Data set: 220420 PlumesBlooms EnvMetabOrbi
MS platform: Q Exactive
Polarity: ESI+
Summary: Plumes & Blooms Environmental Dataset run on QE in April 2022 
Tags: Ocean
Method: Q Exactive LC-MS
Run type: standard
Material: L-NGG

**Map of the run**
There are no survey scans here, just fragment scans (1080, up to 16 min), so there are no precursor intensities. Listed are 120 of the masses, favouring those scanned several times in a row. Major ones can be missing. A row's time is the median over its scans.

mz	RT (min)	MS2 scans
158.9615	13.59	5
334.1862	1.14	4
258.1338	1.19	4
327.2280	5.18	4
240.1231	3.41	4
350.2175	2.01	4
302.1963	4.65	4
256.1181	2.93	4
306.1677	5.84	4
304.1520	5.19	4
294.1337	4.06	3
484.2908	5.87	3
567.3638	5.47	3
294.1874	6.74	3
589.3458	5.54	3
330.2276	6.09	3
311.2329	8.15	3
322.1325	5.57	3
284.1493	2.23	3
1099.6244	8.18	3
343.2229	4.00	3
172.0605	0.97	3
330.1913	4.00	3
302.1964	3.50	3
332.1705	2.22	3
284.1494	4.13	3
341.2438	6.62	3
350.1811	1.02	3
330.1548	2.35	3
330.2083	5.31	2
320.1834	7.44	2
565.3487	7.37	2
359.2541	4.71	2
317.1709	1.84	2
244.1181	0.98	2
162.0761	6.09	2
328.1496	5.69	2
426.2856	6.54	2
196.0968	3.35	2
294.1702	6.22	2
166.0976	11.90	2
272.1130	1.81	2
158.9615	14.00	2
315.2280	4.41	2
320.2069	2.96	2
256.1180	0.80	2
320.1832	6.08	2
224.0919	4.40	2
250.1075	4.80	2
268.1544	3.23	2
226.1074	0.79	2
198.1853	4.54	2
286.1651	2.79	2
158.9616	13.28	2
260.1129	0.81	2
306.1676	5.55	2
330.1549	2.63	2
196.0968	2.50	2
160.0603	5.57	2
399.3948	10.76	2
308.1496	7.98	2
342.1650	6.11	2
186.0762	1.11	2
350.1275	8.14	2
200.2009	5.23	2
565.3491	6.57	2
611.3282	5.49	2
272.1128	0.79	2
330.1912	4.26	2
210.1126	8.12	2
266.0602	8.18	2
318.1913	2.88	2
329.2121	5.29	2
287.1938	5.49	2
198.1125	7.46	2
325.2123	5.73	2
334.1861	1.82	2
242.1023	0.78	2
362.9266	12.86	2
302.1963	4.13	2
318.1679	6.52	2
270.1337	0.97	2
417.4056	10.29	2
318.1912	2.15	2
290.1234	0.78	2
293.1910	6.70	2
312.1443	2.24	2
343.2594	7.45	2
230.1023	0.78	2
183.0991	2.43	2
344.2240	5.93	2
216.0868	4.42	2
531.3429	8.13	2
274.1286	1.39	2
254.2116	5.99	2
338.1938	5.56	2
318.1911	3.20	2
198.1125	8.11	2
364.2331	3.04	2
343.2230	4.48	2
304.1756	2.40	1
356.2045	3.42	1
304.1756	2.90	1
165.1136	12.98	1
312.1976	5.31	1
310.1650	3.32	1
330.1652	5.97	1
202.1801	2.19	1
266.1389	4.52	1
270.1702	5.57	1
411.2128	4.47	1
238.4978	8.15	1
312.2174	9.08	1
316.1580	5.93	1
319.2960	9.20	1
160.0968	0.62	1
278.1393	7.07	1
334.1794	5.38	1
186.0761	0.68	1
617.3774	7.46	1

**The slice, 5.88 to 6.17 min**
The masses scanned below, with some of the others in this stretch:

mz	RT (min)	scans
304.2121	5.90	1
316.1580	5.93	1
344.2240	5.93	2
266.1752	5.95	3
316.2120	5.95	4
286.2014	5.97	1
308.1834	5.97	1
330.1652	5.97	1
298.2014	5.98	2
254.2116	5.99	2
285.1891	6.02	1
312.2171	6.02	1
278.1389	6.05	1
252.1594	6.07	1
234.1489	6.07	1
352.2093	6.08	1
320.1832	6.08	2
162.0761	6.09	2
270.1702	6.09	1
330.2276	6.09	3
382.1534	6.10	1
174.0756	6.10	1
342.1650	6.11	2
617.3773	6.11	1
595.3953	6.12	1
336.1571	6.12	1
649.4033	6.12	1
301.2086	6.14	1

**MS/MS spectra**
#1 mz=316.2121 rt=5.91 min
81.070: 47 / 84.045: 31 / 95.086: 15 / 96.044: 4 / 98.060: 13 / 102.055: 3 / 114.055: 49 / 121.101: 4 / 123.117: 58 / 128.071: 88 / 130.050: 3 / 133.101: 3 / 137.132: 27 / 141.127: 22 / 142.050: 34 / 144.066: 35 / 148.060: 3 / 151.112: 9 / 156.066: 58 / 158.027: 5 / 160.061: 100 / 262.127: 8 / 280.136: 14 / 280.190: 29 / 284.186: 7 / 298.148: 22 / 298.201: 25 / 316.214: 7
Likely formula C16H29NO5 ([M+H]+, ion C16H30NO5+). (p = 0.83).
Annotated peaks:
  81.070 = C6H9+
  84.045 = C4H6NO+
  95.086 = C7H11+
  96.044 = C5H6NO+
  98.060 = C5H8NO+
  114.055 = C5H8NO2+
  121.101 = C9H13+
  123.117 = C9H15+
  128.071 = C6H10NO2+
  137.132 = C10H17+
  141.127 = C9H17O+
  144.066 = C6H10NO3+
  151.112 = C10H15O+
  156.066 = C7H10NO3+
  160.061 = C6H10NO4+
  280.190 = C16H26NO3+ loss of 2 H2O
  284.186 = C15H26NO4+ loss of CH4O
  298.201 = C16H28NO4+ loss of H2O
  316.214 = precursor

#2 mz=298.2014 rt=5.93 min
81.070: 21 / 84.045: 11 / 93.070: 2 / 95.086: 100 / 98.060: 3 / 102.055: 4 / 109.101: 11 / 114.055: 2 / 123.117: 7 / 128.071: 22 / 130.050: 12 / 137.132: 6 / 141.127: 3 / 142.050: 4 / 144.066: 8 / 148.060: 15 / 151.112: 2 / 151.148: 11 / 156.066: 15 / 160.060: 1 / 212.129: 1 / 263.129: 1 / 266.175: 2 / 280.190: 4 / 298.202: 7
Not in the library, but it fragments like N-geranyl-L-glutamic acid (CC(C)=CCCC(C)=CCNC(CCC(=O)O)C(=O)O) offset by +14.0157 = +CH2. That gives C16H27NO4 ([M+H]+). Most simply one more CH2 (methylated form or homolog), position undetermined. The link is tentative.
Annotated peaks:
  81.070 = C6H9+
  84.045 = C4H6NO+
  93.070 = C7H9+
  95.086 = C7H11+
  98.060 = C5H8NO+
  102.055 = C4H8NO2+
  109.101 = C8H13+
  114.055 = C5H8NO2+
  123.117 = C9H15+
  128.071 = C6H10NO2+
  137.132 = C10H17+
  144.066 = C6H10NO3+
  148.060 = C5H10NO4+
  151.148 = C11H19+
  156.066 = C7H10NO3+
  160.060 = C6H10NO4+
  298.202 = precursor

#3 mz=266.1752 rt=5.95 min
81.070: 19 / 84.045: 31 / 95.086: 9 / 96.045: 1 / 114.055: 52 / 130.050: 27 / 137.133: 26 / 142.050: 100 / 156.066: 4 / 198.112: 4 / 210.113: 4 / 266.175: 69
Ion formula C15H24NO3+; adduct and structure open. (p = 1.00).
Annotated peaks:
  81.070 = C6H9+
  84.045 = C4H6NO+
  95.086 = C7H11+
  114.055 = C5H8NO2+
  137.133 = C10H17+
  156.066 = C7H10NO3+
  210.113 = C11H16NO3+ loss of C4H8
  266.175 = precursor

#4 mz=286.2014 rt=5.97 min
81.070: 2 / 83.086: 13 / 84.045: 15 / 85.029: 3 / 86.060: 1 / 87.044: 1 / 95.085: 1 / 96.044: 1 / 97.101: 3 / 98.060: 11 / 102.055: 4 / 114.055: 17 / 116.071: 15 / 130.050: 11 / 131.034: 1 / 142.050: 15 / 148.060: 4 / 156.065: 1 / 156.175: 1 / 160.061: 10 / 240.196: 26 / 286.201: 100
Ion formula C15H28NO4+; adduct and structure open. (p = 1.00). Likely class: Carboxylic acids and derivatives.
Annotated peaks:
  81.070 = C6H9+
  83.086 = C6H11+
  84.045 = C4H6NO+
  85.029 = C4H5O2+
  87.044 = C4H7O2+
  96.044 = C5H6NO+
  97.101 = C7H13+
  98.060 = C5H8NO+
  102.055 = C4H8NO2+
  114.055 = C5H8NO2+
  116.071 = C5H10NO2+
  148.060 = C5H10NO4+
  160.061 = C6H10NO4+
  240.196 = C14H26NO2+ loss of CH2O2
  286.201 = precursor

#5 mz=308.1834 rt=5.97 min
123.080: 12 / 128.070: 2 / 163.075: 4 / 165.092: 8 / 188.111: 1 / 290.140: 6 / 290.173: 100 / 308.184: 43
Tentative composition C15H27NNaO4+. (p = 0.61).
Annotated peaks:
  123.080 = C8H11O+
  165.092 = C10H13O2+
  290.173 = C15H25NNaO3+ loss of H2O
  308.184 = precursor

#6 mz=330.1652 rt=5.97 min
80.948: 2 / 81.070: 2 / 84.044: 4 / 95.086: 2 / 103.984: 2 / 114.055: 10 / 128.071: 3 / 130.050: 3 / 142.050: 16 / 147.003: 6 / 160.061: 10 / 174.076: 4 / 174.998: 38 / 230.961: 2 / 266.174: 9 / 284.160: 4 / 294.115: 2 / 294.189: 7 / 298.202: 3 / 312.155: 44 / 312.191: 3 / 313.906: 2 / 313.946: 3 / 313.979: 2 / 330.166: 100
Precursor loses H2O to 312.155, HCl to 294.189. Low-mass fragments fit 160.061 C6H10NO4+, 128.071 C6H10NO2+, 114.055 C5H8NO2+, 84.044 C4H6NO+, 81.070 C6H9+. Formula: undetermined. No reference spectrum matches.

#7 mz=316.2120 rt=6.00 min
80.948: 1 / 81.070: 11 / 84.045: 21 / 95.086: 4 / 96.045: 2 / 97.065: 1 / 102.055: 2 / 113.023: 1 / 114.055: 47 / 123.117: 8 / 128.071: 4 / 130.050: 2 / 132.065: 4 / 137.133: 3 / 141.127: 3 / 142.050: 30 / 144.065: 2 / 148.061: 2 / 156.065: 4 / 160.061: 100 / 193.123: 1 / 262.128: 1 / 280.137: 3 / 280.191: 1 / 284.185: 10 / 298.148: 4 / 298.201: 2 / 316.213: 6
Likely formula C16H29NO5 ([M+H]+, ion C16H30NO5+). (p = 0.95). Likely class: Carboxylic acids and derivatives.
Annotated peaks:
  81.070 = C6H9+
  84.045 = C4H6NO+
  114.055 = C5H8NO2+
  123.117 = C9H15+
  128.071 = C6H10NO2+
  156.065 = C7H10NO3+
  160.061 = C6H10NO4+
  284.185 = C15H26NO4+ loss of CH4O
  316.213 = precursor

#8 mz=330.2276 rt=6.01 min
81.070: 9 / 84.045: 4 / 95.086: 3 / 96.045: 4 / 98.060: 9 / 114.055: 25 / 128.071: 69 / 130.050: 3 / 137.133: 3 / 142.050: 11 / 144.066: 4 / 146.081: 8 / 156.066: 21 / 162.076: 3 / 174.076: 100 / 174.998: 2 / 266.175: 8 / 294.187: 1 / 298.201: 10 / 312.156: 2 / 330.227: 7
Likely formula C17H31NO5 ([M+H]+, ion C17H32NO5+). (p = 0.90). Likely class: Carboxylic acids and derivatives.
Annotated peaks:
  81.070 = C6H9+
  84.045 = C4H6NO+
  98.060 = C5H8NO+
  114.055 = C5H8NO2+
  128.071 = C6H10NO2+
  146.081 = C6H12NO3+
  156.066 = C7H10NO3+
  174.076 = C7H12NO4+
  266.175 = C15H24NO3+
  298.201 = C16H28NO4+ loss of CH4O
  330.227 = precursor

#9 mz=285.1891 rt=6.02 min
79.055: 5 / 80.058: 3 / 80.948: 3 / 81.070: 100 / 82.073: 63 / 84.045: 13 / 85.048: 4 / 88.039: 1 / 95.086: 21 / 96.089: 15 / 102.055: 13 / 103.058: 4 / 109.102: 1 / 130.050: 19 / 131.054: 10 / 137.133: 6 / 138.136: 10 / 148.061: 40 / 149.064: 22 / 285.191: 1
Ion formula C15H26NO4+; adduct and structure open. (p = 0.97) Likely class: Carboxylic acids and derivatives. What was isolated is the M+1 isotope of that ion.

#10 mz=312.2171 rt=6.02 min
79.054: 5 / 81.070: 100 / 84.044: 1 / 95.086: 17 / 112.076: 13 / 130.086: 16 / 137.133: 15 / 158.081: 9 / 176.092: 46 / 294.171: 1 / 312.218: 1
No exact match. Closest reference: N-geranyl-L-glutamic acid, CC(C)=CCCC(C)=CC[NH2+]C(CCC(=O)O)C(=O)O ([M]+ 284.1856), shifted by +28.0313 (+C2H4). Ion formula C17H30NO4+.
Annotated peaks:
  79.054 = C6H7+
  81.070 = C6H9+
  84.044 = C4H6NO+
  95.086 = C7H11+
  112.076 = C6H10NO+
  130.086 = C6H12NO2+
  137.133 = C10H17+
  158.081 = C7H12NO3+
  176.092 = C7H14NO4+
  312.218 = precursor

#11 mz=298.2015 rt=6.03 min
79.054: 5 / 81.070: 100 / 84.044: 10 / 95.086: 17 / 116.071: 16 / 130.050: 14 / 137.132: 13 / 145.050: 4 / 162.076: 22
Likely formula C16H27NO4 ([M+H]+, ion C16H28NO4+). (p = 0.98). Likely class: Carboxylic acids and derivatives.
Chance of each structure for C16H27NO4 [M+H]+:
  COC(=O)CCC(NCC=C(C)CCC=C(C)C)C(=O)O (in silico): 16%
  something else: 84%
Annotated peaks:
  79.054 = C6H7+
  81.070 = C6H9+
  84.044 = C4H6NO+
  95.086 = C7H11+
  116.071 = C5H10NO2+
  137.132 = C10H17+
  162.076 = C6H12NO4+

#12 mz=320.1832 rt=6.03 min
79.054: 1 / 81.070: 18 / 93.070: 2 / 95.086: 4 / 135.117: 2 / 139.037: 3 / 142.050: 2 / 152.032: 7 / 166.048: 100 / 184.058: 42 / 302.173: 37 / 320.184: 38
Tentative composition C16H27NNaO4+. (p = 0.69).
Chance of each structure for C16H27NO4 [M+Na]+:
  CC(C)=CCCC(C)=CCNC(CCCC(=O)O)C(=O)O (in silico): 10%
  CCCCCC=CC=CCNC(CCCC(=O)O)C(=O)O (in silico): 4%
  something else: 86%
Annotated peaks:
  81.070 = C6H9+
  95.086 = C7H11+
  152.032 = C5H7NNaO3+
  166.048 = C6H9NNaO3+
  184.058 = C6H11NNaO4+
  302.173 = C16H25NNaO3+ loss of H2O
  320.184 = precursor

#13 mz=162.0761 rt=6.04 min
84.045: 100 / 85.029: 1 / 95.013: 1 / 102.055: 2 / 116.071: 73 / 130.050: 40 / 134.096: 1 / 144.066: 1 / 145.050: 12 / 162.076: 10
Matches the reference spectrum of Glutamic acid gamma methyl ester. Formula C6H11NO4, ion [M+H]+, structure NC(CCC(=O)OC)C(=O)O.
Annotated peaks:
  84.045 = C4H6NO+ loss of C2H6O3
  85.029 = C4H5O2+ loss of C2H7NO2
  95.013 = C5H3O2+
  102.055 = C4H8NO2+ (piece *CCC(N)C(=O)O)
  116.071 = C5H10NO2+ loss of CH2O2
  144.066 = C6H10NO3+ loss of H2O
  145.050 = C6H9O4+ loss of NH3
  162.076 = precursor

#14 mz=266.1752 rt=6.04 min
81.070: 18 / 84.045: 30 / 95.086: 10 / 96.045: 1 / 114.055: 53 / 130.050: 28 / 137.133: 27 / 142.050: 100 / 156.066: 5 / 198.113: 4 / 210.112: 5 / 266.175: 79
Ion formula C15H24NO3+; adduct and structure open. (p = 1.00).
Annotated peaks:
  81.070 = C6H9+
  84.045 = C4H6NO+
  95.086 = C7H11+
  114.055 = C5H8NO2+
  137.133 = C10H17+
  156.066 = C7H10NO3+
  198.113 = C10H16NO3+ loss of C5H8
  210.112 = C11H16NO3+ loss of C4H8
  266.175 = precursor

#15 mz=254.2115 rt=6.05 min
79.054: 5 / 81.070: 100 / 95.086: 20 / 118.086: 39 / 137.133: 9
Ion formula C15H28NO2+; adduct and structure open. (p = 1.00).
Annotated peaks:
  79.054 = C6H7+
  81.070 = C6H9+
  95.086 = C7H11+
  118.086 = C5H12NO2+
  137.133 = C10H17+

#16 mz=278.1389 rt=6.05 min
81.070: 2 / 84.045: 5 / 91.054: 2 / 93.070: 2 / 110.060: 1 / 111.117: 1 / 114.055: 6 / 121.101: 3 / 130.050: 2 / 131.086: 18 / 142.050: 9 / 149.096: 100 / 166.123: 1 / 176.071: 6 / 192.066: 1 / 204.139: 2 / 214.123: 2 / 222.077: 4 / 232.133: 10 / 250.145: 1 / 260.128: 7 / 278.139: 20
Ion formula C15H20NO4+; adduct and structure open. (p = 1.00).
Annotated peaks:
  84.045 = C4H6NO+
  114.055 = C5H8NO2+
  131.086 = C10H11+
  149.096 = C10H13O+
  176.071 = C10H10NO2+
  222.077 = C11H12NO4+ loss of C4H8
  232.133 = C14H18NO2+ loss of CH2O2
  260.128 = C15H18NO3+ loss of H2O
  278.139 = precursor

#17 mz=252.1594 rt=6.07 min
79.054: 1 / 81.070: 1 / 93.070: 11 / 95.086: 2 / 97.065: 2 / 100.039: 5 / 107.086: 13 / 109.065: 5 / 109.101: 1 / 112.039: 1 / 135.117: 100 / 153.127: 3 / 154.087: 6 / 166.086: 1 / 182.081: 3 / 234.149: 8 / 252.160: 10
Ion formula C14H22NO3+; adduct and structure open. (p = 0.99).
Annotated peaks:
  93.070 = C7H9+
  100.039 = C4H6NO2+
  107.086 = C8H11+
  109.065 = C7H9O+
  135.117 = C10H15+
  154.087 = C8H12NO2+ loss of C6H10O
  234.149 = C14H20NO2+ loss of H2O
  252.160 = precursor

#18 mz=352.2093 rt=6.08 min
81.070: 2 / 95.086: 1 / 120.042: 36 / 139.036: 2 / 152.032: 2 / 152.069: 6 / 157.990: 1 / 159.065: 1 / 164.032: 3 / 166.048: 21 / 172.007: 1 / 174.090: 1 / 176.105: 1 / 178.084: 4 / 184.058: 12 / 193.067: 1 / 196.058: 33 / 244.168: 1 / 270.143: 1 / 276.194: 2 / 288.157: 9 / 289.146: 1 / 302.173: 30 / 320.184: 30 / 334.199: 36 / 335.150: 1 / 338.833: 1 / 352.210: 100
Appears at about the same time as scan 8, and together they fit one molecule, C17H31NO5, as [M+H]+ there and [M+Na]+ here. So this ion is probably C17H31NNaO5+.
Annotated peaks:
  81.070 = C6H9+
  120.042 = C5H7NNaO+
  139.036 = C5H8NaO3+
  152.032 = C5H7NNaO3+
  152.069 = C6H11NNaO2+
  164.032 = C6H7NNaO3+
  166.048 = C6H9NNaO3+
  178.084 = C8H13NNaO2+
  184.058 = C6H11NNaO4+
  196.058 = C7H11NNaO4+
  276.194 = C15H27NNaO2+ loss of C2H4O3
  320.184 = C16H27NNaO4+ loss of CH4O
  334.199 = C17H29NNaO4+ loss of H2O
  352.210 = precursor

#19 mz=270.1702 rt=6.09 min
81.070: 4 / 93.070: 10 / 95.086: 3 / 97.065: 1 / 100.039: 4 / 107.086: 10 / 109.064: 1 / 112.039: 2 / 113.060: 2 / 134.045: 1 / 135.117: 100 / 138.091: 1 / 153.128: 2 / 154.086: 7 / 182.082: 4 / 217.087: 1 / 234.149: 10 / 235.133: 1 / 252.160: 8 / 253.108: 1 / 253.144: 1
Ion formula C14H24NO4+; adduct and structure open. (p = 0.97).
Annotated peaks:
  93.070 = C7H9+
  100.039 = C4H6NO2+
  107.086 = C8H11+
  135.117 = C10H15+
  154.086 = C8H12NO2+
  182.082 = C9H12NO3+ loss of C5H12O
  234.149 = C14H20NO2+ loss of 2 H2O
  252.160 = C14H22NO3+ loss of H2O

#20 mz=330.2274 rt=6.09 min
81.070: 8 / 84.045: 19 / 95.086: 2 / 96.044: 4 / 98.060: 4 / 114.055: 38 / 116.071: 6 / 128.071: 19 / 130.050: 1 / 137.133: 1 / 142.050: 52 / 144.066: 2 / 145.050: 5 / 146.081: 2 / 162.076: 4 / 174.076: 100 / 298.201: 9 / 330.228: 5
Likely formula C17H31NO5 ([M+H]+, ion C17H32NO5+). (p = 0.91). Likely class: Carboxylic acids and derivatives.
Annotated peaks:
  81.070 = C6H9+
  84.045 = C4H6NO+
  114.055 = C5H8NO2+
  116.071 = C5H10NO2+
  128.071 = C6H10NO2+
  145.050 = C6H9O4+
  174.076 = C7H12NO4+
  298.201 = C16H28NO4+ loss of CH4O
  330.228 = precursor

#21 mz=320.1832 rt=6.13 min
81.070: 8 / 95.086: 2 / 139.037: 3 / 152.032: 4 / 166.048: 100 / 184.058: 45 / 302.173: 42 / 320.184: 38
Tentative composition C16H27NNaO4+. (p = 0.69).
Chance of each structure for C16H27NO4 [M+Na]+:
  CC(C)=CCCC(C)=CCNC(CCCC(=O)O)C(=O)O (in silico): 10%
  CCCCCC=CC=CCNC(CCCC(=O)O)C(=O)O (in silico): 4%
  something else: 86%
Annotated peaks:
  81.070 = C6H9+
  152.032 = C5H7NNaO3+
  166.048 = C6H9NNaO3+
  184.058 = C6H11NNaO4+
  302.173 = C16H25NNaO3+ loss of H2O
  320.184 = precursor

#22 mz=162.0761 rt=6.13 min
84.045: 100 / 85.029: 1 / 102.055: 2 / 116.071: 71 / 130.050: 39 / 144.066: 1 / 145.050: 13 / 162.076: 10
Glutamic acid gamma methyl ester, C6H11NO4, [M+H]+, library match (level 2). SMILES COC(=O)CCC(N)C(=O)O.
Annotated peaks:
  84.045 = C4H6NO+ loss of C2H6O3
  85.029 = C4H5O2+ loss of C2H7NO2
  102.055 = C4H8NO2+ (piece *CCC(N)C(=O)O)
  116.071 = C5H10NO2+ loss of CH2O2
  144.066 = C6H10NO3+ loss of H2O
  145.050 = C6H9O4+ loss of NH3
  162.076 = precursor

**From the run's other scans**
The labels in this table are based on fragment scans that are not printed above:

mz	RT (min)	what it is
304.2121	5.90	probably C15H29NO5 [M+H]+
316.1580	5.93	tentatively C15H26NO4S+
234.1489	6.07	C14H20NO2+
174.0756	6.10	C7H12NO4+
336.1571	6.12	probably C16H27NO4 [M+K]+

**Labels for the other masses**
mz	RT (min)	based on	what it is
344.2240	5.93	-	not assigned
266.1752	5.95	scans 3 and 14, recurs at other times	C15H24NO3+ (perhaps background, or a peak's tail)
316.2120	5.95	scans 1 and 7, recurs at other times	probably C16H29NO5 [M+H]+ (perhaps background, or a peak's tail)
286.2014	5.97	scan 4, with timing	probably [M+H-H2O]+ of the molecule that gives 304.2121 (C15H29NO5)
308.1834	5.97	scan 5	tentatively C15H27NNaO4+
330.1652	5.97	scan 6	not assigned
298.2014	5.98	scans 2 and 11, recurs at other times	probably C16H27NO4 [M+H]+ (perhaps background, or a peak's tail)
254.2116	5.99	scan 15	C15H28NO2+
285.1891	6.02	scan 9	perhaps an isotope peak of C15H26NO4+
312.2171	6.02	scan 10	C17H30NO4+
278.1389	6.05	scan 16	C15H20NO4+
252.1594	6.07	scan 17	C14H22NO3+
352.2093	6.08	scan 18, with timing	probably [M+Na]+ of the molecule that gives 330.2276 (C17H31NO5)
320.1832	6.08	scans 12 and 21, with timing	probably [M+Na]+ of the molecule that gives 336.1571 (C16H27NO4)
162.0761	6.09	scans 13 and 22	putatively Glutamic acid gamma methyl ester, C6H11NO4 [M+H]+
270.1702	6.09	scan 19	C14H24NO4+
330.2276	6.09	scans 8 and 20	probably C17H31NO5 [M+H]+
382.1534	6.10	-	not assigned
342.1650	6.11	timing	probably [M+2Na-H]+ of the molecule that gives 336.1571 (C16H27NO4)
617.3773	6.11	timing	probably [2M+Na]+ of the molecule that gives 336.1571 (C16H27NO4)
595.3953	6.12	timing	probably [2M+H]+ of the molecule that gives 336.1571 (C16H27NO4)
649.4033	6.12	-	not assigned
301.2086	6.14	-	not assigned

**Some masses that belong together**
- At 5.90 min, 2 masses probably come from one molecule, C15H29NO5: 304.2121 [M+H]+ and 286.2014 [M+H-H2O]+.
- At 6.09 min, 2 masses probably come from one molecule, C17H31NO5: 330.2276 [M+H]+ and 352.2093 [M+Na]+.
- At 6.12 min, 5 masses probably come from one molecule, C16H27NO4: 336.1571 [M+K]+, 320.1832 [M+Na]+, 342.1650 [M+2Na-H]+, 595.3953 [2M+H]+ and 617.3773 [2M+Na]+.